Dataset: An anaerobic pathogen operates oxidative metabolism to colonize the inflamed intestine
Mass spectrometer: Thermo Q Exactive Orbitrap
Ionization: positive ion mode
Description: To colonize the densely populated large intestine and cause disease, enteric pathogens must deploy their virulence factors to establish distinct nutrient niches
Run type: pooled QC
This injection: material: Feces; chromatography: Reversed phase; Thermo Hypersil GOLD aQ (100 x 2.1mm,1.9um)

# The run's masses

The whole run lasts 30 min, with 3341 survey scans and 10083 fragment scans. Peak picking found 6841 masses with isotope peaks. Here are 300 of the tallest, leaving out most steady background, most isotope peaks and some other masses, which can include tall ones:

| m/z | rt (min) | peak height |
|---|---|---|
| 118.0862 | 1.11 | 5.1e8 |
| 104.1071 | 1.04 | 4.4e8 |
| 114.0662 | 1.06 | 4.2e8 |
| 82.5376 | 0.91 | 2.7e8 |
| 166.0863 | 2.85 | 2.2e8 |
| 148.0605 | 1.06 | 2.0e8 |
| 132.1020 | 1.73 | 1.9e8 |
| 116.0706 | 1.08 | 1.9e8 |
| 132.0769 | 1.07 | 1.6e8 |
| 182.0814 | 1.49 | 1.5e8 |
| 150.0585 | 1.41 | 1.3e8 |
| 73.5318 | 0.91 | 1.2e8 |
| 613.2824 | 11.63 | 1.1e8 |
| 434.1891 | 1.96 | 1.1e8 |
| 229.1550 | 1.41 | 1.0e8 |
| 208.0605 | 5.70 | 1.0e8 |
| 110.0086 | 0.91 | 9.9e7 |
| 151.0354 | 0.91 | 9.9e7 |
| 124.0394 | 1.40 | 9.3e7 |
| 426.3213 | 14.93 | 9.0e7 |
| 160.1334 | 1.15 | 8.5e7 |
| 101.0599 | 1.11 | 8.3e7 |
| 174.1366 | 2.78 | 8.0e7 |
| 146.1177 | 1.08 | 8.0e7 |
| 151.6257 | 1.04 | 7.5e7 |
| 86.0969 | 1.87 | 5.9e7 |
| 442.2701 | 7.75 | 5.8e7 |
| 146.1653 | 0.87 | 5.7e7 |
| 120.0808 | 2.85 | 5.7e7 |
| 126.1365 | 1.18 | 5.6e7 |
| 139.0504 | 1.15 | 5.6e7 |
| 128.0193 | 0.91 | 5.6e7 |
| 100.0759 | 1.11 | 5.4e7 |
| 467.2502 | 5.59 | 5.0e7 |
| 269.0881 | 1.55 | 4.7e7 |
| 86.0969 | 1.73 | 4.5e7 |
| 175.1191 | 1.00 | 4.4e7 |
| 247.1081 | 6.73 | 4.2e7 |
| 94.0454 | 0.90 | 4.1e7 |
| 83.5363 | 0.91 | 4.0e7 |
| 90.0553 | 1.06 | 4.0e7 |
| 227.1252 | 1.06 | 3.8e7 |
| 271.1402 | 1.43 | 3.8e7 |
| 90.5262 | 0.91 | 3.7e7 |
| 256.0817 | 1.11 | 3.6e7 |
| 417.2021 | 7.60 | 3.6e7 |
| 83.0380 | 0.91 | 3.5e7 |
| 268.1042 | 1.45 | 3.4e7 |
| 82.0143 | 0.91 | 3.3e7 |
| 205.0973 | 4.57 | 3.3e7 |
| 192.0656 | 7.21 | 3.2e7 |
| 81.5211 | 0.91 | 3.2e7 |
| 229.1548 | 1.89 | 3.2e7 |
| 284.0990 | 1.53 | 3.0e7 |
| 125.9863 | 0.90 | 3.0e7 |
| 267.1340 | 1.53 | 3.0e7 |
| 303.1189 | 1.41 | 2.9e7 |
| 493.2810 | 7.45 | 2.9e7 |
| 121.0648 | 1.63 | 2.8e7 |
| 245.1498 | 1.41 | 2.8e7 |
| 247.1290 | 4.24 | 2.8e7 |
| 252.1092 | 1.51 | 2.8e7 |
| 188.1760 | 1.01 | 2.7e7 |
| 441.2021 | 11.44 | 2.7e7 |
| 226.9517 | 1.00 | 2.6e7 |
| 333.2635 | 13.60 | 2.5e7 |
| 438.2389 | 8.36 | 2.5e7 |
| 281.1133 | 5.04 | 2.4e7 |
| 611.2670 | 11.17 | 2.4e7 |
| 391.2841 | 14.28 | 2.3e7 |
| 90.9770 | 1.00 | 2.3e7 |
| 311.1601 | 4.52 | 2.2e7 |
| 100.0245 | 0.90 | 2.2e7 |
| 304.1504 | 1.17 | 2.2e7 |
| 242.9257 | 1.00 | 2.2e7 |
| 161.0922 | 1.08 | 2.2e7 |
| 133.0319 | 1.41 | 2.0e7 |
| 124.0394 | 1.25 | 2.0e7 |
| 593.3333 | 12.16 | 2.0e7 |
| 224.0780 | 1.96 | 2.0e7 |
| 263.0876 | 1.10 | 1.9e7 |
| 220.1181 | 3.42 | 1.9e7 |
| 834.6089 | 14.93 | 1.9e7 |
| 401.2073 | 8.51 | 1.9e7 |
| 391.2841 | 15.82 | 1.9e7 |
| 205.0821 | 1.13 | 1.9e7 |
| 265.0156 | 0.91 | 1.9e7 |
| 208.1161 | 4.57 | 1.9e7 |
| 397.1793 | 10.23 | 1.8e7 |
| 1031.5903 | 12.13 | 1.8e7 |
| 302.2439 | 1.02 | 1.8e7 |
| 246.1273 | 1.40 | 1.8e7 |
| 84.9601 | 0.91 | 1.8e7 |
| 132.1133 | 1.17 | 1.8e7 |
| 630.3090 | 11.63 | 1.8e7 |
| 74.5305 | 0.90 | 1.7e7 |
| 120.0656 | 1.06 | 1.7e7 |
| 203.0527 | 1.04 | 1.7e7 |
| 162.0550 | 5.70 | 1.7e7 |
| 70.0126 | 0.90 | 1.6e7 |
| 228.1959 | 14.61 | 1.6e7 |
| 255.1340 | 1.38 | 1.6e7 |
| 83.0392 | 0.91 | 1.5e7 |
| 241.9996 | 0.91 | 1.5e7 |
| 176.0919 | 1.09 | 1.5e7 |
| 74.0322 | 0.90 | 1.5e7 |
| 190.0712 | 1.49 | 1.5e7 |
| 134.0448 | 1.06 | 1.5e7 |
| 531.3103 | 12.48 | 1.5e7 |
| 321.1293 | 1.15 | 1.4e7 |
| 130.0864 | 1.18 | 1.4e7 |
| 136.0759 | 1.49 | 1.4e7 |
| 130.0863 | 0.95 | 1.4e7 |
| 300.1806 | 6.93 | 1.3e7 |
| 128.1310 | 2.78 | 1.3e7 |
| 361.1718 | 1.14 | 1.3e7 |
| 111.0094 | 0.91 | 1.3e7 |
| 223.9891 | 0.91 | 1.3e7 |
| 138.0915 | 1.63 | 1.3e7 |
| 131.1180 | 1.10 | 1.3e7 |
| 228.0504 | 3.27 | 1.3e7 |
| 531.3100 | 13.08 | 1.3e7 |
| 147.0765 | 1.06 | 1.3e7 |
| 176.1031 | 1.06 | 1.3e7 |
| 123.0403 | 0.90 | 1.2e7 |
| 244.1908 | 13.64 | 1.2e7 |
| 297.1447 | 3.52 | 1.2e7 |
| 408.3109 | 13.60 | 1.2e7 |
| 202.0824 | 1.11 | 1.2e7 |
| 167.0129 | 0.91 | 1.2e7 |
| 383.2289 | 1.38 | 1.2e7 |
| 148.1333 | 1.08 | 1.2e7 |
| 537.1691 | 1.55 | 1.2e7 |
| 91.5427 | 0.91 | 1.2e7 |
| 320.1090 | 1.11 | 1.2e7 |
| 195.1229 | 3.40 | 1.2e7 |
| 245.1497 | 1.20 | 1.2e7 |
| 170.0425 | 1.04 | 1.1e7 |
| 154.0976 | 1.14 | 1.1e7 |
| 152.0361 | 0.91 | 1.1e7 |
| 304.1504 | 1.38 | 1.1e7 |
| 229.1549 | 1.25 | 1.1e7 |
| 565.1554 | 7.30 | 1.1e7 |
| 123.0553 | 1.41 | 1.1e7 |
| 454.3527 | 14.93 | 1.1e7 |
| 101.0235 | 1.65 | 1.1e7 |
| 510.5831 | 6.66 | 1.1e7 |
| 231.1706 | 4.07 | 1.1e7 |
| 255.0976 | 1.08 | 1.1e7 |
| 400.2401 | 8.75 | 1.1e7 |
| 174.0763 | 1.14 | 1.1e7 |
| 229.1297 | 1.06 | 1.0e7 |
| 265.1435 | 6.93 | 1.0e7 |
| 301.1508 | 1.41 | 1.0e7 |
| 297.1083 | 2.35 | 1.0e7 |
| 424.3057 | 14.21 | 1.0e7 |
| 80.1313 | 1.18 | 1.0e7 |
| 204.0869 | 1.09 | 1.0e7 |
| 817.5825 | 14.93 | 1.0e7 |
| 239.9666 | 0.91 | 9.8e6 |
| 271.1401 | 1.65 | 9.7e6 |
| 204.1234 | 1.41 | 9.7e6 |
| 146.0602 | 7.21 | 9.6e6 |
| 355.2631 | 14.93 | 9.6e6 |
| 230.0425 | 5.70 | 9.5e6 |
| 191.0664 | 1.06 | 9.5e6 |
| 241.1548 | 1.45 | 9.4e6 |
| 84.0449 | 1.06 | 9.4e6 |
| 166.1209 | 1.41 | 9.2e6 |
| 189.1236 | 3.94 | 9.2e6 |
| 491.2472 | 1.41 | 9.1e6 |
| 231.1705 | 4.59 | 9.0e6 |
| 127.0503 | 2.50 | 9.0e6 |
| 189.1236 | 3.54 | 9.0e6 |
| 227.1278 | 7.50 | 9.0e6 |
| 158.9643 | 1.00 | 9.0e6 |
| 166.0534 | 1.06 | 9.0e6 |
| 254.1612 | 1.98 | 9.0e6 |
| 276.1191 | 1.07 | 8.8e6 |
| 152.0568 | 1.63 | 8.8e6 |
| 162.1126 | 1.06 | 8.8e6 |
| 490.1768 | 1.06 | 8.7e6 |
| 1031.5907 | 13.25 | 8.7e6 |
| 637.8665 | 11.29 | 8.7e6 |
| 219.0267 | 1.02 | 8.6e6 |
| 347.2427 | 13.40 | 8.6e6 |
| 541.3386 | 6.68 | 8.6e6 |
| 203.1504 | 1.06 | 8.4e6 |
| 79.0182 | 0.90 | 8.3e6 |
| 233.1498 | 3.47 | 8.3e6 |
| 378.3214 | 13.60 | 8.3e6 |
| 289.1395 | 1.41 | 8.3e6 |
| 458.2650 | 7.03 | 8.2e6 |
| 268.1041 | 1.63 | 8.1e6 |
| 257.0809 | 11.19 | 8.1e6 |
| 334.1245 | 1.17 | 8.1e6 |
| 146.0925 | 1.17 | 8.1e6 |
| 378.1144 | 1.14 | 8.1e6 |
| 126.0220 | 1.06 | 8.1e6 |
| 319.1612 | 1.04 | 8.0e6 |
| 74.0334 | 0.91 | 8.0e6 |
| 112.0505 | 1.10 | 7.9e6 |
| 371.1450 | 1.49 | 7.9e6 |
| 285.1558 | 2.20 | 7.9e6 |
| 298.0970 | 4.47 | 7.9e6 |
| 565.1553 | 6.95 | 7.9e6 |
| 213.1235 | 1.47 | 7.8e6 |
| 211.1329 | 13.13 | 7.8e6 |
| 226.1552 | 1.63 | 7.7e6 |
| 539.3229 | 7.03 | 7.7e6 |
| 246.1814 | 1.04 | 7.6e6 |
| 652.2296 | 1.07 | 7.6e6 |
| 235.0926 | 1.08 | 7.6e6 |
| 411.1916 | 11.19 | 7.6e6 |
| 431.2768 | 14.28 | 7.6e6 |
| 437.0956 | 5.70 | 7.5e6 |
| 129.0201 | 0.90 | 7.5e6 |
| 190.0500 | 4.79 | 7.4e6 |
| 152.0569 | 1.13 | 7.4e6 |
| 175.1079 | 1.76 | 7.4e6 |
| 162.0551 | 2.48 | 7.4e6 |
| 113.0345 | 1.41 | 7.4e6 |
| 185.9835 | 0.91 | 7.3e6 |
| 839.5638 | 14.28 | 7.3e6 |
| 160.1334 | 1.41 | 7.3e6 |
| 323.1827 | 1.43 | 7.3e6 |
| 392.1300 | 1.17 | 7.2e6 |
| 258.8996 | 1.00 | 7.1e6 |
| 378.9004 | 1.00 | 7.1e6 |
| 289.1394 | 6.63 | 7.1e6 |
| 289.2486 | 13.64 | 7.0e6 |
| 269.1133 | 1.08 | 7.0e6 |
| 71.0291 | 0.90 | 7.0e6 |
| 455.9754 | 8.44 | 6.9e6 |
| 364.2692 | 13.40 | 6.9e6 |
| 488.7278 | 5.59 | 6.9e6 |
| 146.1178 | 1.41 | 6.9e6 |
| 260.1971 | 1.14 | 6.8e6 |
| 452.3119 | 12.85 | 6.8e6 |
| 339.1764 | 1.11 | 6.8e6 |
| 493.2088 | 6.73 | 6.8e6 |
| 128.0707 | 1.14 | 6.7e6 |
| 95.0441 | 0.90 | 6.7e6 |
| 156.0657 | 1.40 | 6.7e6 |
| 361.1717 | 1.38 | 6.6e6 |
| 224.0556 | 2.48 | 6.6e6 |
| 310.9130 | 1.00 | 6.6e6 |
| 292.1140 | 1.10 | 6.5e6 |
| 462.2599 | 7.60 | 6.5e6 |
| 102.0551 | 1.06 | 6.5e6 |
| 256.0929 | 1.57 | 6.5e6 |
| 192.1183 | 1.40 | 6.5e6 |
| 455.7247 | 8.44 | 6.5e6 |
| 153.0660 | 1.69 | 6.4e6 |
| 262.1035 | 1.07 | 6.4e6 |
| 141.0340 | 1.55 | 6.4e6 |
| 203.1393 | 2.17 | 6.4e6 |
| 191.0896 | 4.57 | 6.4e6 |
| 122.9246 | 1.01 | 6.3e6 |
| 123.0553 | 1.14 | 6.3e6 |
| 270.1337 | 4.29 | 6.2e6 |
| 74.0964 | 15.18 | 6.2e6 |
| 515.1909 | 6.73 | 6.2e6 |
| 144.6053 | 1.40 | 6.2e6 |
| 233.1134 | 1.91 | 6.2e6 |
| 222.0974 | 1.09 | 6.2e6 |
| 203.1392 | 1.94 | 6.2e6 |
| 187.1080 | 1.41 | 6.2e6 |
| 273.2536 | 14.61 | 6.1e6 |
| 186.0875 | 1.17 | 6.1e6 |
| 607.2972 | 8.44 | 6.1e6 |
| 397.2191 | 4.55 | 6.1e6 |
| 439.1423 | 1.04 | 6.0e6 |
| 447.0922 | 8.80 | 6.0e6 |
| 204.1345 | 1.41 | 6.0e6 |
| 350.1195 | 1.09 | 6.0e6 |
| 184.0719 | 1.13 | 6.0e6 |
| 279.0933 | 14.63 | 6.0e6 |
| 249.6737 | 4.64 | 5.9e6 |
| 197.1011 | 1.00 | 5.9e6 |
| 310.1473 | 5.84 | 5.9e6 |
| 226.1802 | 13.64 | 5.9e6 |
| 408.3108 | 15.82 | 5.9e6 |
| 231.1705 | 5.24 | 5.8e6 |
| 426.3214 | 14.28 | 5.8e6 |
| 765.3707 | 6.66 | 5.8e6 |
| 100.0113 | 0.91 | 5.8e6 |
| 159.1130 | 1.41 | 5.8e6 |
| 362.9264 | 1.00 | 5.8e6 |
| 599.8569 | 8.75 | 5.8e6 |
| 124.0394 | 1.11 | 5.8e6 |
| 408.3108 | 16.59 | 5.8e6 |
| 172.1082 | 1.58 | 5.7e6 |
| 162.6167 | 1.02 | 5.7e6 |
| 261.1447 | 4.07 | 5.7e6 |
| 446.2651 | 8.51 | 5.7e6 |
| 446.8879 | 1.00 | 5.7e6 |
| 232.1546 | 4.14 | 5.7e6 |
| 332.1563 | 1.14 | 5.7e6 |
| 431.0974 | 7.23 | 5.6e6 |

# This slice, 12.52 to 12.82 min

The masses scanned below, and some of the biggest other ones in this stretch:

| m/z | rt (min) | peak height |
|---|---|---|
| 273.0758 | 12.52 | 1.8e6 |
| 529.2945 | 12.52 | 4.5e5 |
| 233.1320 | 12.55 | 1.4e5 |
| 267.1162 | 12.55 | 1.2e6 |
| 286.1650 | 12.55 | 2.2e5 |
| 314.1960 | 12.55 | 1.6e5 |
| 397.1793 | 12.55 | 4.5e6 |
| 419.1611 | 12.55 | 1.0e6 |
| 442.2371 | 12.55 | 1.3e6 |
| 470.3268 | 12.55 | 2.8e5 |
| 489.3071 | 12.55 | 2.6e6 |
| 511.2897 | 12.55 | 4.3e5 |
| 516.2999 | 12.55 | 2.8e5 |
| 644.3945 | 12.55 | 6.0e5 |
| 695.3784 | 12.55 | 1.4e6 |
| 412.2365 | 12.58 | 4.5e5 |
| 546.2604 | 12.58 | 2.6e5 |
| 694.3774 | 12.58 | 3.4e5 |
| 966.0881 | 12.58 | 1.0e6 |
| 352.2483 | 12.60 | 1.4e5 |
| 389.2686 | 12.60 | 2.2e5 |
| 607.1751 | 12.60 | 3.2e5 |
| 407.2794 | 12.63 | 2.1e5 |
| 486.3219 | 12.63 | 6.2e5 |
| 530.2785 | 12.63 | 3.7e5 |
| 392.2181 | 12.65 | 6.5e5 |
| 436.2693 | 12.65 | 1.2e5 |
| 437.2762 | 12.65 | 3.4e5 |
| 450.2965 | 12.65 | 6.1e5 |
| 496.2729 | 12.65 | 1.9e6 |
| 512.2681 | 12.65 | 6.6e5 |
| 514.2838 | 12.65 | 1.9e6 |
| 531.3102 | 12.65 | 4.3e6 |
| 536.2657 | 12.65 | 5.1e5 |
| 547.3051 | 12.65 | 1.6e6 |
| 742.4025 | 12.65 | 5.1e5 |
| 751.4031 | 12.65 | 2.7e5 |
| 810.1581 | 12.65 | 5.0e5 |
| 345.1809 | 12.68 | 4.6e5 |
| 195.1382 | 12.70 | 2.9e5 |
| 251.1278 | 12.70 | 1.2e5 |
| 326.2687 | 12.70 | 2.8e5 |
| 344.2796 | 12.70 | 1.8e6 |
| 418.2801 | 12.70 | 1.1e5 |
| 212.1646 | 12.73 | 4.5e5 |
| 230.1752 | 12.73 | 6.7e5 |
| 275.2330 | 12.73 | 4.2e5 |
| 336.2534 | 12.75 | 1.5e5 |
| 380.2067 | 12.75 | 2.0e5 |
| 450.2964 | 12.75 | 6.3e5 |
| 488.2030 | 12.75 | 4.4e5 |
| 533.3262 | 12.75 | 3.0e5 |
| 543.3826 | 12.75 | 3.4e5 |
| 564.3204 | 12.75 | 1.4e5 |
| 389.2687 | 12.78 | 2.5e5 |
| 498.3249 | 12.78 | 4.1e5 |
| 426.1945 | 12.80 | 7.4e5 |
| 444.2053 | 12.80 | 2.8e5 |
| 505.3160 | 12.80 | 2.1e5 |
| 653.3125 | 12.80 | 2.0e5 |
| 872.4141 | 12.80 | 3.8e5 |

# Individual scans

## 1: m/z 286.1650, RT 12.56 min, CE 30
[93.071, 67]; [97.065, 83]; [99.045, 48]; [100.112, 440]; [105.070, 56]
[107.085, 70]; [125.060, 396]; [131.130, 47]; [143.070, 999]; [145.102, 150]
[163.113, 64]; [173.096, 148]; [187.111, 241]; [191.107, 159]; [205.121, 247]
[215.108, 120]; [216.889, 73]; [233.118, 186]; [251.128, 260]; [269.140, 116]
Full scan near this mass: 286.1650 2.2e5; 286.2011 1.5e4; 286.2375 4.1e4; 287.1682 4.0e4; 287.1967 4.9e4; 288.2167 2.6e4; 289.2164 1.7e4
The ion is C14H24NO5+. Estimated probability 1.00.
Peak formulas, by exact mass: 251.128 = C14H19O4+ (H2O + NH3 lost); 233.118 = C14H17O3+ (2 H2O + NH3 lost); 215.108 = C14H15O2+; 191.107 = C12H15O2+; 187.111 = C13H15O+; 173.096 = C12H13O+; 163.113 = C11H15O+; 145.102 = C11H13+; 143.070 = C7H11O3+; 125.060 = C7H9O2+; 107.085 = C8H11+; 105.070 = C8H9+; 99.045 = C5H7O2+; 97.065 = C6H9O+; 93.071 = C7H9+

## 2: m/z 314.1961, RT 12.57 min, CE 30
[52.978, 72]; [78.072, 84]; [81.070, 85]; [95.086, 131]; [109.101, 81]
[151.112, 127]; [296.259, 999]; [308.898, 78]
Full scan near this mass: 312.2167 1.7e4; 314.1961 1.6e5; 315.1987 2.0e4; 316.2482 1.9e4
Tentative composition C16H28NO5+. This spectrum alone may not be enough to confirm it. Much of the strong signal is not assigned to this ion.

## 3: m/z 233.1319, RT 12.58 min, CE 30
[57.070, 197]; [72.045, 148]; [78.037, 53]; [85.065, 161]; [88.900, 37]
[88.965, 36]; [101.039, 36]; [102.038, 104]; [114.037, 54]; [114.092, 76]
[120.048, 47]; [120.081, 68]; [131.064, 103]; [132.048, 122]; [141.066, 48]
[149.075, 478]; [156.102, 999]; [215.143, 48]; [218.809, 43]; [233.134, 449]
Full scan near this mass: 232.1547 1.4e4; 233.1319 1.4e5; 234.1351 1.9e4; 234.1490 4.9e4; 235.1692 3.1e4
Ion C10H21N2O2S+, likely [M+H]+ of C10H20N2O2S; structure open. Estimated probability 0.97. Likely class: Carboxylic acids and derivatives.
Chance of each structure for C10H20N2O2S [M+H]+: CCC(C)C(=O)NCCC(=O)NCCS (in silico) (15%); other (85%)
Peak formulas, by exact mass: 233.134 = precursor; 156.102 = C8H14NO2+ (C2H7NS lost); 149.075 = C5H13N2OS+ (C5H8O lost); 141.066 = C6H9N2O2+; 132.048 = C5H10NOS+; 131.064 = C5H11N2S+; 120.081 = C8H10N+; 120.048 = C4H10NOS+; 114.092 = C6H12NO+; 114.037 = C5H8NS+; 102.038 = C4H8NS+; 85.065 = C5H9O+; 78.037 = C2H8NS+; 72.045 = C3H6NO+; 57.070 = C4H9+

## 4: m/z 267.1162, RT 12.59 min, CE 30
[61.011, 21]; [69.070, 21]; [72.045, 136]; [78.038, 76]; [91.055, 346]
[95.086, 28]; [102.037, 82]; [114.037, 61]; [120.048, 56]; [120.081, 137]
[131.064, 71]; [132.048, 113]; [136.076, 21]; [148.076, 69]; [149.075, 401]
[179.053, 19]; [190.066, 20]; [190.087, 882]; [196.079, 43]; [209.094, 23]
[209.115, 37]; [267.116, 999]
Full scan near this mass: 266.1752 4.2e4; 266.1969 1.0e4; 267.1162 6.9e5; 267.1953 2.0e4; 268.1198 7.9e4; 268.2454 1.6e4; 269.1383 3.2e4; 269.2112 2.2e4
[M+H]+ of C13H18N2O2S; best candidate, uncertain: 3-[(2-phenylacetyl)amino]-N-(2-sulfanylethyl)propanamide, O=C(CCNC(=O)Cc1ccccc1)NCCS. Estimated probability 0.65.
Chance of each structure for C13H18N2O2S [M+H]+: 3-[(2-phenylacetyl)amino]-N-(2-sulfanylethyl)propanamide, O=C(CCNC(=O)Cc1ccccc1)NCCS (65%); other (35%)
Peak formulas, by exact mass: 267.116 = precursor; 196.079 = C10H14NOS+ (C3H5NO lost); 190.087 = C11H12NO2+ (C2H7NS lost); 149.075 = C5H13N2OS+; 148.076 = C9H10NO+; 132.048 = C5H10NOS+; 131.064 = C5H11N2S+; 120.081 = C8H10N+; 120.048 = C4H10NOS+; 114.037 = C5H8NS+; 102.037 = C4H8NS+; 91.055 = C7H7+; 78.038 = C2H8NS+; 72.045 = C3H6NO+

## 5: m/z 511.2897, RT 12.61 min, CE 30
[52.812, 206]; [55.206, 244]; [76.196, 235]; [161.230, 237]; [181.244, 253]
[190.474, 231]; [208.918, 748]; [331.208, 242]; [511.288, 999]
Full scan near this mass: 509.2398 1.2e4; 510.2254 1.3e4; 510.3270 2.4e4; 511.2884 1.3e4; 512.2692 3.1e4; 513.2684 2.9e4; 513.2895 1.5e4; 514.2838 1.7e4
The ion is C26H40N4NaO5+. This scan alone may not settle the call. Much of the strong signal is not assigned to this ion.

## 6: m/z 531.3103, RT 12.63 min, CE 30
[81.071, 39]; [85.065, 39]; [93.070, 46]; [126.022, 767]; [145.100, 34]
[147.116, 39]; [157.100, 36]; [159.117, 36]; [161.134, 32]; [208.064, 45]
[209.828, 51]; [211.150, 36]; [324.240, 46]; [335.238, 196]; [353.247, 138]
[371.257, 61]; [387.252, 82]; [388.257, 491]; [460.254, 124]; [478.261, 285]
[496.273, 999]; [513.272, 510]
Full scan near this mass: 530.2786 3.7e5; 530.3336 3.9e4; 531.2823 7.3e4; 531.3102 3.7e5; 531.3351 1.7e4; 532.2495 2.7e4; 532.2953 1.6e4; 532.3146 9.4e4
Ion C26H47N2O7S+, likely [M+NH4]+ of C26H43NO7S; structure open. Estimated probability 0.97. Likely class: Steroids and steroid derivatives.
Chance of each structure for C26H43NO7S [M+NH4]+: 7-oxo-taurodeoxycholate, CC(CCC(=O)NCCS(=O)(=O)O)C1CCC2C3C(=O)CC4CC(O)CCC4(C)C3CC(O)C12C (8%); CC(CCC(=O)NCCS(=O)(=O)O)C1CCC2C3C(=O)C(O)C4CC(O)CCC4(C)C3CCC12C (in silico) (5%); other (87%)
Peak formulas, by exact mass: 496.273 = C26H42NO6S+ (H2O + NH3 lost); 478.261 = C26H40NO5S+ (2 H2O + NH3 lost); 387.252 = C24H35O4+; 208.064 = C7H14NO4S+; 126.022 = C2H8NO3S+; 93.070 = C7H9+

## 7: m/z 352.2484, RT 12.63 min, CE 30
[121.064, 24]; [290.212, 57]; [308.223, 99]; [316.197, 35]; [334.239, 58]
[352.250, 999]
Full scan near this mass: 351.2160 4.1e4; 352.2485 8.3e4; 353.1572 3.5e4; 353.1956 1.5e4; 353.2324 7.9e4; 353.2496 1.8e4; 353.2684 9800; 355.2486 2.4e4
The ion is C20H34NO4+. Estimated probability 0.99.
Chance of each structure for C20H33NO4 [M+H]+: CCCC(=NOCC)C1=C(O)CC2(CCC(C(C)(C)C)CC2)OC1=O (14%); CCCCCCCCC1CCCc2c1c(=O)c(OC)c(CO)n2OC (3%); CCCCCC(O)C=CC1C(O)CC2N=C(CCCCC(=O)O)CC21 (3%); other (80%)
Peak formulas, by exact mass: 352.250 = precursor; 334.239 = C20H32NO3+ (H2O lost); 308.223 = C18H30NO3+ (C2H4O lost); 290.212 = C18H28NO2+ (C2H6O2 lost); 121.064 = C8H9O+

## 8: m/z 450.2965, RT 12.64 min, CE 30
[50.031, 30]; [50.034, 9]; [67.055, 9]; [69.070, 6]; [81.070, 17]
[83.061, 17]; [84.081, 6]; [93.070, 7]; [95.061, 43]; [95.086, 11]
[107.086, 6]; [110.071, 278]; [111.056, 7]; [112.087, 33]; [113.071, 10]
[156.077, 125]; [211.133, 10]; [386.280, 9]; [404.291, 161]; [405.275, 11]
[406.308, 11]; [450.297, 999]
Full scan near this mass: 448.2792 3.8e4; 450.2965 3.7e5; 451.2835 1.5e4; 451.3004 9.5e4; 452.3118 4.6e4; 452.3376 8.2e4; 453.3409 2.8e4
Ion C24H40N3O5+, likely [M+H]+ of C24H39N3O5; structure open. Estimated probability 0.76. Likely class: Carboxylic acids and derivatives.
Peak formulas, by exact mass: 450.297 = precursor; 405.275 = C23H37N2O4+ (CH3NO lost); 404.291 = C23H38N3O3+ (CH2O2 lost); 156.077 = C6H10N3O2+; 112.087 = C5H10N3+; 110.071 = C5H8N3+; 95.086 = C7H11+; 95.061 = C5H7N2+; 83.061 = C4H7N2+; 81.070 = C6H9+

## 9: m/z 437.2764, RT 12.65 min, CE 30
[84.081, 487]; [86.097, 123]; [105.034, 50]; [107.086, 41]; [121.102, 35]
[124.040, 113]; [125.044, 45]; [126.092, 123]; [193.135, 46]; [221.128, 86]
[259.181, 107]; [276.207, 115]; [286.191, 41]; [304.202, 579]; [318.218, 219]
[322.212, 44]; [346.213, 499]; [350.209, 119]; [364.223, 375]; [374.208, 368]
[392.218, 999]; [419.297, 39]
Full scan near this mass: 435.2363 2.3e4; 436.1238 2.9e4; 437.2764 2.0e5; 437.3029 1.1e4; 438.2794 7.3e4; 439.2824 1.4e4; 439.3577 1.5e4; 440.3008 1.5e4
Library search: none. Ranked ion formulas (unconfirmed): C22H37N4O5+ 0.46. Mass differences fit C2H7N to 392.218, C3H9NO2 to 346.213. Small ions: 126.092 C7H12NO+, 124.040 C6H6NO2+, 86.097 C5H12N+, 84.081 C5H10N+.

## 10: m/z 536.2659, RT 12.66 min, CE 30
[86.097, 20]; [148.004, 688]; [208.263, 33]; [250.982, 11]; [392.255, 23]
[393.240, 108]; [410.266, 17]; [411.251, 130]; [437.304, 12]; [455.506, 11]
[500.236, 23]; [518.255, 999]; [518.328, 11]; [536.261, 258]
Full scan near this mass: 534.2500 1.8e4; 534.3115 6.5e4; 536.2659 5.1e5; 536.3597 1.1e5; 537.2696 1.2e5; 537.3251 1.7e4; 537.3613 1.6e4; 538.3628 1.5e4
Elutes with scan 6, and together they fit one molecule, C26H43NO7S, as [M+NH4]+ there and [M+Na]+ here. [M+Na]+ of C26H43NO7S; a weak lead is CC(CCC(=O)NCCS(=O)(=O)O)C1CCC2C3C(O)CC4CC(O)CCC4(C)C3CC(=O)C12C or something close to it. Estimated probability 0.62. Likely class: Steroids and steroid derivatives.
Peak formulas, by exact mass: 536.261 = precursor; 518.255 = C26H41NNaO6S+ (H2O lost); 411.251 = C24H36NaO4+

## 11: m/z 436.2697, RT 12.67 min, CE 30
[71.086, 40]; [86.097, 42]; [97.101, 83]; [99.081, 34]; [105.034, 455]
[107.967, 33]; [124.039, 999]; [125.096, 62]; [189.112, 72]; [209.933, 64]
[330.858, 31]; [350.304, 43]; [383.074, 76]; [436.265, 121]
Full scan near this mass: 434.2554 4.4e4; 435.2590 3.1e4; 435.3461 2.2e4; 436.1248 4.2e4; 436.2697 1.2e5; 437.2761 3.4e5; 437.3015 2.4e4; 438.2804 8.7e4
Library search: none. No confident formula. Small ions: 125.096 C8H13O+, 124.039 C6H6NO2+, 97.101 C7H13+.

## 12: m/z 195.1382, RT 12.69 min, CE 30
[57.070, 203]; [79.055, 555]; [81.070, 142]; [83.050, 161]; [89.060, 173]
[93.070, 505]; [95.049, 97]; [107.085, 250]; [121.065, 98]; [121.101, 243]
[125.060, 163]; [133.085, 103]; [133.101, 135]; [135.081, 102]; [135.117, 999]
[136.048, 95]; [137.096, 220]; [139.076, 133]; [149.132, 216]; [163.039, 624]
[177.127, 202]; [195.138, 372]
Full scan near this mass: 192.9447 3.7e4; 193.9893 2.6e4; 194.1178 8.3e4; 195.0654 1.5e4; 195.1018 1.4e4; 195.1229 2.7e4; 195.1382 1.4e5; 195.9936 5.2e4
The ion is C12H19O2+. Estimated probability 1.00.
Peak formulas, by exact mass: 195.138 = precursor; 177.127 = C12H17O+ (H2O lost); 149.132 = C11H17+ (CH2O2 lost); 139.076 = C8H11O2+ (C4H8 lost); 137.096 = C9H13O+ (C3H6O lost); 135.117 = C10H15+ (C2H4O2 lost); 135.081 = C9H11O+ (C3H8O lost); 133.101 = C10H13+ (C2H6O2 lost); 125.060 = C7H9O2+ (C5H10 lost); 121.101 = C9H13+ (C3H6O2 lost); 121.065 = C8H9O+ (C4H10O lost); 107.085 = C8H11+ (C4H8O2 lost); 95.049 = C6H7O+; 93.070 = C7H9+; 83.050 = C5H7O+; 81.070 = C6H9+; 79.055 = C6H7+; 57.070 = C4H9+

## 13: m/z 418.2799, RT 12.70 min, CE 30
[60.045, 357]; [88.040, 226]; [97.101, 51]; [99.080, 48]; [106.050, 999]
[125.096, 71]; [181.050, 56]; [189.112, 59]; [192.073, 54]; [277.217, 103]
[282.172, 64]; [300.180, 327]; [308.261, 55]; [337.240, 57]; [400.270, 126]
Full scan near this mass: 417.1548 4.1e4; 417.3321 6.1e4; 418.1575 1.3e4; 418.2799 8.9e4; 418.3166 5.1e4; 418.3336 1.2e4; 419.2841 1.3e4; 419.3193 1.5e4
Ion C21H40NO7+, likely [M+H]+ of C21H39NO7; structure open. Estimated probability 0.94.
Peak formulas, by exact mass: 400.270 = C21H38NO6+ (H2O lost); 300.180 = C15H26NO5+; 277.217 = C18H29O2+; 189.112 = C9H17O4+; 181.050 = C9H9O4+; 125.096 = C8H13O+; 106.050 = C3H8NO3+; 99.080 = C6H11O+; 97.101 = C7H13+; 88.040 = C3H6NO2+; 60.045 = C2H6NO+

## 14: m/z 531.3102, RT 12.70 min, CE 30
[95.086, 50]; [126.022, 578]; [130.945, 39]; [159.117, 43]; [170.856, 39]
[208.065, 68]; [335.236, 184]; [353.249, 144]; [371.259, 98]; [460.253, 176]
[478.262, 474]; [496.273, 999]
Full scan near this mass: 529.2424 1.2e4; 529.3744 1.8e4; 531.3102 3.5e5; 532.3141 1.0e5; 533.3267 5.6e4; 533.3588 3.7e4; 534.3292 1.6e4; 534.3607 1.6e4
Appears at about the same time as scan 10, and together they fit one molecule, C26H43NO7S, as [M+Na]+ there and [M+NH4]+ here. So this ion is probably C26H47N2O7S+.
Chance of each structure for C26H43NO7S [M+NH4]+: CC(CCC(=O)NCCS(=O)(=O)O)C1CCC2C3C(=O)C(O)C4CC(O)CCC4(C)C3CCC12C (in silico) (14%); 7-oxo-taurodeoxycholate, CC(CCC(=O)NCCS(=O)(=O)O)C1CCC2C3C(=O)CC4CC(O)CCC4(C)C3CC(O)C12C (14%); other (72%)
Peak formulas, by exact mass: 496.273 = C26H42NO6S+ (H2O + NH3 lost); 478.262 = C26H40NO5S+ (2 H2O + NH3 lost); 460.253 = C26H38NO4S+; 371.259 = C24H35O3+; 335.236 = C16H35N2O3S+; 208.065 = C7H14NO4S+; 159.117 = C12H15+; 126.022 = C2H8NO3S+; 95.086 = C7H11+

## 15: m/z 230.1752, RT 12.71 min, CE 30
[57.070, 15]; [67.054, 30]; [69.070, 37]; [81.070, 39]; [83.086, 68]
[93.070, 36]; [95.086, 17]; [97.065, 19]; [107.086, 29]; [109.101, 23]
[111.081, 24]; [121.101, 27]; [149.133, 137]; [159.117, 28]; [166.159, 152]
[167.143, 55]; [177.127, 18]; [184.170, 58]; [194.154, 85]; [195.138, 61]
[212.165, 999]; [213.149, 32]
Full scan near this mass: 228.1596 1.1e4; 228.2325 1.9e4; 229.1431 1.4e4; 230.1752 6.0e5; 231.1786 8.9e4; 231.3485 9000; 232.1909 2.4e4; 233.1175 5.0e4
The ion is C12H24NO3+. Estimated probability 1.00. Likely class: Fatty Acyls.
Peak formulas, by exact mass: 212.165 = C12H22NO2+ (H2O lost); 195.138 = C12H19O2+ (H2O + NH3 lost); 194.154 = C12H20NO+ (2 H2O lost); 184.170 = C11H22NO+ (CH2O2 lost); 167.143 = C11H19O+ (CH5NO2 lost); 166.159 = C11H20N+ (CH2O2 + H2O lost); 149.133 = C11H17+; 83.086 = C6H11+

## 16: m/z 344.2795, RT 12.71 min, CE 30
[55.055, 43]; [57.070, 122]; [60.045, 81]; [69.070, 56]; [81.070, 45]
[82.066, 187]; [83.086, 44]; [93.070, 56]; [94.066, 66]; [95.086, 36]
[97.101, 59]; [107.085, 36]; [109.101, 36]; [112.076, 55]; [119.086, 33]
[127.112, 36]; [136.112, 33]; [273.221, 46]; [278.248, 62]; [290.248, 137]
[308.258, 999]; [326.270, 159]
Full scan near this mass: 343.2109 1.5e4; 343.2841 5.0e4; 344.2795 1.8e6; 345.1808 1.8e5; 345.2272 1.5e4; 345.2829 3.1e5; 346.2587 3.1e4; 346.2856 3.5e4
The ion is C19H38NO4+. Estimated probability 1.00.
Peak formulas, by exact mass: 326.270 = C19H36NO3+ (H2O lost); 308.258 = C19H34NO2+ (2 H2O lost); 290.248 = C19H32NO+ (3 H2O lost); 278.248 = C18H32NO+; 273.221 = C19H29O+; 112.076 = C6H10NO+; 97.101 = C7H13+; 94.066 = C6H8N+; 93.070 = C7H9+; 83.086 = C6H11+; 82.066 = C5H8N+; 81.070 = C6H9+; 69.070 = C5H9+; 60.045 = C2H6NO+; 57.070 = C4H9+; 55.055 = C4H7+

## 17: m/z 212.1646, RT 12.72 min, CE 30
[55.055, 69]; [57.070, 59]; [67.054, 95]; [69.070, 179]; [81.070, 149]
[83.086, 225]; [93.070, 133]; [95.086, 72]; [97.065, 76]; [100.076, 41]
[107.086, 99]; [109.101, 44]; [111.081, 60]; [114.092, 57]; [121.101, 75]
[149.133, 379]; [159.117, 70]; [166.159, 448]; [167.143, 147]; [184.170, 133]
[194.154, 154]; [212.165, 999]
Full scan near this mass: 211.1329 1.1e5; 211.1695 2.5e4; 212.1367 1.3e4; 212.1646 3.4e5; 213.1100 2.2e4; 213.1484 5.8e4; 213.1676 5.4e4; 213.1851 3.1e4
Elutes with scan 15, which has this ion among its fragments, so it may be a piece formed before the scan. Going by this scan only: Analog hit: Dodecanedioic acid | O=C(O)CCCCCCCCCCC(=O)O | [M+H-H2O]+ | delta -0.9840 | +HN -O. That gives C12H22NO2+. Treat the relationship as a lead only.
Peak formulas, by exact mass: 212.165 = precursor; 167.143 = C11H19O+ (CH3NO lost); 166.159 = C11H20N+ (CH2O2 lost); 159.117 = C12H15+ (2 H2O + NH3 lost); 149.133 = C11H17+ (CH5NO2 lost); 121.101 = C9H13+ (C3H9NO2 lost); 114.092 = C6H12NO+ (C6H10O lost); 111.081 = C7H11O+; 109.101 = C8H13+; 107.086 = C8H11+; 97.065 = C6H9O+; 95.086 = C7H11+; 93.070 = C7H9+; 83.086 = C6H11+; 81.070 = C6H9+; 69.070 = C5H9+; 67.054 = C5H7+; 57.070 = C4H9+; 55.055 = C4H7+

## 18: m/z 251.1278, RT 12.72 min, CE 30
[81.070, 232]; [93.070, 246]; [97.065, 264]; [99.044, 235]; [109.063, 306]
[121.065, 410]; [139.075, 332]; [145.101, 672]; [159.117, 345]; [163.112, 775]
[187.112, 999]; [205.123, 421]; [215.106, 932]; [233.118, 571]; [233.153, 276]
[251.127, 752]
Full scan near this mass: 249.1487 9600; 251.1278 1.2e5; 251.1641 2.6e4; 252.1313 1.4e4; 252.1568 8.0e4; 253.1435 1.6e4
The ion is C14H19O4+. Estimated probability 1.00.
Peak formulas, by exact mass: 251.127 = precursor; 233.118 = C14H17O3+ (H2O lost); 215.106 = C14H15O2+ (2 H2O lost); 205.123 = C13H17O2+ (CH2O2 lost); 187.112 = C13H15O+ (CH2O2 + H2O lost); 163.112 = C11H15O+ (C3H4O3 lost); 159.117 = C12H15+ (C2H4O4 lost); 145.101 = C11H13+; 139.075 = C8H11O2+; 121.065 = C8H9O+; 99.044 = C5H7O2+; 97.065 = C6H9O+; 93.070 = C7H9+; 81.070 = C6H9+

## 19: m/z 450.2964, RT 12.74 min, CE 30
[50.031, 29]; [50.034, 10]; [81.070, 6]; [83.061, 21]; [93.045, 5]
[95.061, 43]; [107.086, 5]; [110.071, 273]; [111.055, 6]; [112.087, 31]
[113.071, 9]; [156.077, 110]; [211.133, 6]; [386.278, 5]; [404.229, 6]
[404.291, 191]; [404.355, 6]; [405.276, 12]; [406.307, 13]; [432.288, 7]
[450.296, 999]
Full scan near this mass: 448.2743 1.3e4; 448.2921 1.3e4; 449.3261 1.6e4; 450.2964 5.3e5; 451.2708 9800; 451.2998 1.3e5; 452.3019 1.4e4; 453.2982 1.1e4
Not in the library, but it fragments like FA 18:2 amide of histidine offset by +31.9898 = +O2. Likely C24H39N3O5, observed as [M+H]+. The link is tentative.
Peak formulas, by exact mass: 450.296 = precursor; 404.291 = C23H38N3O3+ (CH2O2 lost); 156.077 = C6H10N3O2+; 112.087 = C5H10N3+; 110.071 = C5H8N3+; 95.061 = C5H7N2+; 93.045 = C5H5N2+; 83.061 = C4H7N2+; 81.070 = C6H9+

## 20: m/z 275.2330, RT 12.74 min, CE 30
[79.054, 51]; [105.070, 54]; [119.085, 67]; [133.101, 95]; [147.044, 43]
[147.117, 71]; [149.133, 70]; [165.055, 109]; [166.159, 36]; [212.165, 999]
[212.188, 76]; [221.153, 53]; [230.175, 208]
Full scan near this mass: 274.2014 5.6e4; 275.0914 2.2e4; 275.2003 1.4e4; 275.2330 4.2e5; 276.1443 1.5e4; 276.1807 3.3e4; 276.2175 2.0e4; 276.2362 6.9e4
Ion C14H31N2O3+, likely [M+NH4]+ of C14H27NO3; structure open. Estimated probability 0.72.
Chance of each structure for C14H27NO3 [M+NH4]+: 12-(dimethylamino)-12-oxododecanoic acid, CN(C)C(=O)CCCCCCCCCCC(=O)O (24%); 12-(ethylamino)-12-oxododecanoic acid, CCNC(=O)CCCCCCCCCCC(=O)O (21%); N-Lauroylglycine, CCCCCCCCCCCC(=O)NCC(=O)O (3%); other (52%)
Peak formulas, by exact mass: 230.175 = C12H24NO3+ (C2H7N lost); 212.165 = C12H22NO2+; 149.133 = C11H17+; 147.117 = C11H15+; 133.101 = C10H13+; 119.085 = C9H11+; 105.070 = C8H9+; 79.054 = C6H7+

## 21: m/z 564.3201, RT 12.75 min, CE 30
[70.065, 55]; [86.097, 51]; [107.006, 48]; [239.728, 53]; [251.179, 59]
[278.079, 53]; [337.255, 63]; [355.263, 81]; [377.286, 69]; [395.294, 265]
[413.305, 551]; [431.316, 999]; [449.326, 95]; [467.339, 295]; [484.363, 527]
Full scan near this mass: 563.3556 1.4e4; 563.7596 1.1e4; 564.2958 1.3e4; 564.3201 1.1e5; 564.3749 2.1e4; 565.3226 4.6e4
The ion is C27H50NO9S+.

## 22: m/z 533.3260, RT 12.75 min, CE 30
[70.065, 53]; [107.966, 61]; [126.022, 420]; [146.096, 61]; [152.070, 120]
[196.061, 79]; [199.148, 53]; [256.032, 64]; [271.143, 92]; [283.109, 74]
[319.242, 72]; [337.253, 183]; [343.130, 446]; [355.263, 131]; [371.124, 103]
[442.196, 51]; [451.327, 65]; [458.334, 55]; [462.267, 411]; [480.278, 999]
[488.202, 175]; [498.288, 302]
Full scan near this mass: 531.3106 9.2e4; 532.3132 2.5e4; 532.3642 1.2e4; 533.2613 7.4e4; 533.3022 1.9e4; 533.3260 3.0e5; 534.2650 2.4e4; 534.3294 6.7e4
Ion C26H49N2O7S+, likely [M+NH4]+ of C26H45NO7S; structure open. Estimated probability 0.97. Likely class: Steroids and steroid derivatives.
Chance of each structure for C26H45NO7S [M+NH4]+: CC(CCC(=O)NCCS(=O)(=O)O)C1CCC2C3(O)CCC4CC(O)CCC4(C)C3CC(O)C12C (5%); CC(CCC(=O)NCCS(=O)(=O)O)C1CCC2C3C(O)CC4CC(O)CCC4(C)C3(O)CCC12C (4%); taurohyocholic acid, CC(CCC(=O)NCCS(=O)(=O)O)C1CCC2C3C(O)C(O)C4CC(O)CCC4(C)C3CCC12C (4%); other (87%)
Peak formulas, by exact mass: 498.288 = C26H44NO6S+ (H2O + NH3 lost); 480.278 = C26H42NO5S+ (2 H2O + NH3 lost); 462.267 = C26H40NO4S+; 355.263 = C24H35O2+; 199.148 = C15H19+; 196.061 = C9H10NO4+; 152.070 = C8H10NO2+; 146.096 = C10H12N+; 126.022 = C2H8NO3S+; 70.065 = C4H8N+

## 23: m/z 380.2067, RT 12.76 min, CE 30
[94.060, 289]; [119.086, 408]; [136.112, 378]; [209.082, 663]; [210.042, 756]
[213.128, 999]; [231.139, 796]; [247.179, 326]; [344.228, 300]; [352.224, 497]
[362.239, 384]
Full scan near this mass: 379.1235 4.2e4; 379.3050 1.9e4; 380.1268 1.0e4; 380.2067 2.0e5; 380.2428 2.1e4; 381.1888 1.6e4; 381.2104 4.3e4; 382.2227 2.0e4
The ion is C20H30NO6+. Estimated probability 0.90.
Peak formulas, by exact mass: 231.139 = C15H19O2+; 213.128 = C15H17O+; 209.082 = C11H13O4+; 119.086 = C9H11+

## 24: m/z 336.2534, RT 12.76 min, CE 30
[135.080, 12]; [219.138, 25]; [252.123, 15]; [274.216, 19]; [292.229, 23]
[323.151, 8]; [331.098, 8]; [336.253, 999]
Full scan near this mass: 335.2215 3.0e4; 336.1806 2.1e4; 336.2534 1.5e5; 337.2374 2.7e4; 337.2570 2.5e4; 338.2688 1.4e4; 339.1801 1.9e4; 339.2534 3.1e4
[M+H]+ of C20H33NO3; best candidate, uncertain: Oxeladin, CCN(CC)CCOCCOC(=O)C(CC)(CC)c1ccccc1. Estimated probability 0.52.
Chance of each structure for C20H33NO3 [M+H]+: Oxeladin, CCN(CC)CCOCCOC(=O)C(CC)(CC)c1ccccc1 (52%); other (48%)
Peak formulas, by exact mass: 336.253 = precursor; 274.216 = C18H28NO+ (C2H6O2 lost); 219.138 = C14H19O2+; 135.080 = C9H11O+

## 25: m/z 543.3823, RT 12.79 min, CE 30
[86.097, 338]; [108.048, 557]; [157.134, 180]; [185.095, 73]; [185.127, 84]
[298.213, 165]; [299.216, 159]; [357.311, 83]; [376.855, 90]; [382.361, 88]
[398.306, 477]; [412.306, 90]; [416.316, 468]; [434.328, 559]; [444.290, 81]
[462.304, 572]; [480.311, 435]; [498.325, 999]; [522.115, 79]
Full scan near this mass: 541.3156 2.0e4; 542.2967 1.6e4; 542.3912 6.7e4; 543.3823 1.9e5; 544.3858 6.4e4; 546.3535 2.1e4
Tentative composition C29H55N2O5S+. Estimated probability 0.67.
Peak formulas, by exact mass: 498.325 = C27H48NO5S+ (C2H7N lost); 462.304 = C27H44NO3S+; 434.328 = C26H44NO4+; 416.316 = C26H42NO3+; 412.306 = C23H42NO5+; 398.306 = C26H40NO2+; 357.311 = C20H41N2O3+; 299.216 = C16H31N2OS+; 185.095 = C13H13O+; 157.134 = C8H17N2O+; 108.048 = C3H10NOS+; 86.097 = C5H12N+

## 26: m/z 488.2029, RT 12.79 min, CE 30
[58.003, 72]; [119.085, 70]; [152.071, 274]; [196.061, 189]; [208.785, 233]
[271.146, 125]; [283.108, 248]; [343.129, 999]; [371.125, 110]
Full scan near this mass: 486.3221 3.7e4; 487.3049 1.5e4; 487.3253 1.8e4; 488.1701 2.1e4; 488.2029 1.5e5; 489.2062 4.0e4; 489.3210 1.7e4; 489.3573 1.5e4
Ion C24H30N3O8+, likely [M+H]+ of C24H29N3O8; structure open. Estimated probability 0.84. Likely class: Carboxylic acids and derivatives.
Peak formulas, by exact mass: 371.125 = C19H19N2O6+; 343.129 = C18H19N2O5+; 283.108 = C16H15N2O3+; 196.061 = C9H10NO4+; 152.071 = C8H10NO2+; 119.085 = C9H11+

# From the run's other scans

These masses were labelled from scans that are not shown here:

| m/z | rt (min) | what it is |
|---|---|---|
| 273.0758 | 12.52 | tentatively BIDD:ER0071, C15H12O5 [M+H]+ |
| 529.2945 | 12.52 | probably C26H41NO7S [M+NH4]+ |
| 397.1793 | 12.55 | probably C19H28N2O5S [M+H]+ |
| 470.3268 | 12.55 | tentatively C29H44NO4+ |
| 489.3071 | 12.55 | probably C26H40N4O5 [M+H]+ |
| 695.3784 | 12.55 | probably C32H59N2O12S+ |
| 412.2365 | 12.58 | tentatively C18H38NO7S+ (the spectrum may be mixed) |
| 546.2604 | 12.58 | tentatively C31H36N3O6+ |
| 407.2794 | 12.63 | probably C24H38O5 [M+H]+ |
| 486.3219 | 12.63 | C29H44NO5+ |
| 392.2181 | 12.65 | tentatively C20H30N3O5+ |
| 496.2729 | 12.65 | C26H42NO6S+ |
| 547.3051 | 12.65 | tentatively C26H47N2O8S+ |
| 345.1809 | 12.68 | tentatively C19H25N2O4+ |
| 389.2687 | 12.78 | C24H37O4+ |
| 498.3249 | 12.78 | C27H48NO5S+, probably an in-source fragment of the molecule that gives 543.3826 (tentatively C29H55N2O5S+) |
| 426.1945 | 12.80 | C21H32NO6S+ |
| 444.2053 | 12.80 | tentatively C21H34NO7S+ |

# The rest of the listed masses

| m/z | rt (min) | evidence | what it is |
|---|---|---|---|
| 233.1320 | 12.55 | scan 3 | probably C10H20N2O2S [M+H]+ |
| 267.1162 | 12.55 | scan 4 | tentatively 3-[(2-phenylacetyl)amino]-N-(2-sulfanylethyl)propanamide, C13H18N2O2S [M+H]+ |
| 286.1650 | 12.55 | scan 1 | C14H24NO5+ |
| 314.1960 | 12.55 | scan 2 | tentatively C16H28NO5+ (the spectrum may be mixed) |
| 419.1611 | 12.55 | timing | probably [M+Na]+ of the molecule that gives 397.1793 (C19H28N2O5S) |
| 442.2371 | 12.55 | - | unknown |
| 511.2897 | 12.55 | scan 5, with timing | probably [M+Na]+ of the molecule that gives 489.3071 (C26H40N4O5) |
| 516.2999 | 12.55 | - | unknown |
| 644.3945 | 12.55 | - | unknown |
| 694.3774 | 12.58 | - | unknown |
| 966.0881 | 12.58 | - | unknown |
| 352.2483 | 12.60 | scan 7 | C20H34NO4+ |
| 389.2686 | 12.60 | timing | probably [M+H-H2O]+ of the molecule that gives 407.2794 (C24H38O5) |
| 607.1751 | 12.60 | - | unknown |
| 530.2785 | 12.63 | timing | probably [M+H]+ of the molecule that gives 547.3051 (tentatively C26H43NO8S) |
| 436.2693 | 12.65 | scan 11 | unknown |
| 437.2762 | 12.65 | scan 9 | unknown |
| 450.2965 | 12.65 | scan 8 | probably C24H39N3O5 [M+H]+ |
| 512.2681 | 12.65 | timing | probably [M+H-H2O]+ of the molecule that gives 547.3051 (tentatively C26H43NO8S) |
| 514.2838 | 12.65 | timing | probably [M+H]+ of the molecule that gives 536.2657 (C26H43NO7S) |
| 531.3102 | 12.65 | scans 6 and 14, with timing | probably [M+NH4]+ of the molecule that gives 536.2657 (C26H43NO7S) |
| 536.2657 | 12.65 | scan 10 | tentatively CC(CCC(=O)NCCS(=O)(=O)O)C1CCC2C3C(O)CC4CC(O)CCC4(C)C3CC(=O)C12C or an isomer, C26H43NO7S [M+Na]+ |
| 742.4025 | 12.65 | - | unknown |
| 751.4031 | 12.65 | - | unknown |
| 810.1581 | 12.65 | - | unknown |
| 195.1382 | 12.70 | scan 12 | C12H19O2+ |
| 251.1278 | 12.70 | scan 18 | C14H19O4+ |
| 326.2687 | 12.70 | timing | probably an in-source fragment of the molecule that gives 344.2796 (C19H38NO4+) |
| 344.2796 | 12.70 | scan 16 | C19H38NO4+ |
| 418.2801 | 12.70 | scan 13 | probably C21H39NO7 [M+H]+ |
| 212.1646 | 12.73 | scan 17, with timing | C12H22NO2+, probably an in-source fragment of the molecule that gives 275.2330 (C14H27NO3) |
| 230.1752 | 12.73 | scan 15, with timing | C12H24NO3+, probably an in-source fragment of the molecule that gives 275.2330 (C14H27NO3) |
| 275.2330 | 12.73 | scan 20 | probably C14H27NO3 [M+NH4]+ |
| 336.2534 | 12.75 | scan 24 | tentatively Oxeladin, C20H33NO3 [M+H]+ |
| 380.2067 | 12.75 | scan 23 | C20H30NO6+ |
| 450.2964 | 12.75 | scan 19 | probably C24H39N3O5 [M+H]+ |
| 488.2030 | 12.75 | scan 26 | probably C24H29N3O8 [M+H]+ |
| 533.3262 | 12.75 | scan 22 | probably C26H45NO7S [M+NH4]+ |
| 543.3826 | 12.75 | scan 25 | tentatively C29H55N2O5S+ |
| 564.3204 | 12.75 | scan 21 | probably C27H50NO9S+ |
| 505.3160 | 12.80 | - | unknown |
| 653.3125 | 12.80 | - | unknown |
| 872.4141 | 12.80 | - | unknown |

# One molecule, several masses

- At 12.55 min, 2 masses probably come from one molecule, C19H28N2O5S: 397.1793 [M+H]+ and 419.1611 [M+Na]+.
- At 12.55 min, 2 masses probably come from one molecule, C26H40N4O5: 489.3071 [M+H]+ and 511.2897 [M+Na]+.
- At 12.63 min, 2 masses probably come from one molecule, C24H38O5: 407.2794 [M+H]+ and 389.2686 [M+H-H2O]+.
- At 12.65 min, 3 masses probably come from one molecule, tentatively CC(CCC(=O)NCCS(=O)(=O)O)C1CCC2C3C(O)CC4CC(O)CCC4(C)C3CC(=O)C12C or an isomer (C26H43NO7S): 536.2657 [M+Na]+, 514.2838 [M+H]+ and 531.3102 [M+NH4]+.
- At 12.65 min, 3 masses probably come from one molecule, C26H43NO8S: 547.3051 [M+NH4]+, 530.2785 [M+H]+ and 512.2681 [M+H-H2O]+.
- At 12.73 min, 3 masses probably come from one molecule, C14H27NO3: 275.2330 [M+NH4]+, 212.1646 fragment and 230.1752 fragment.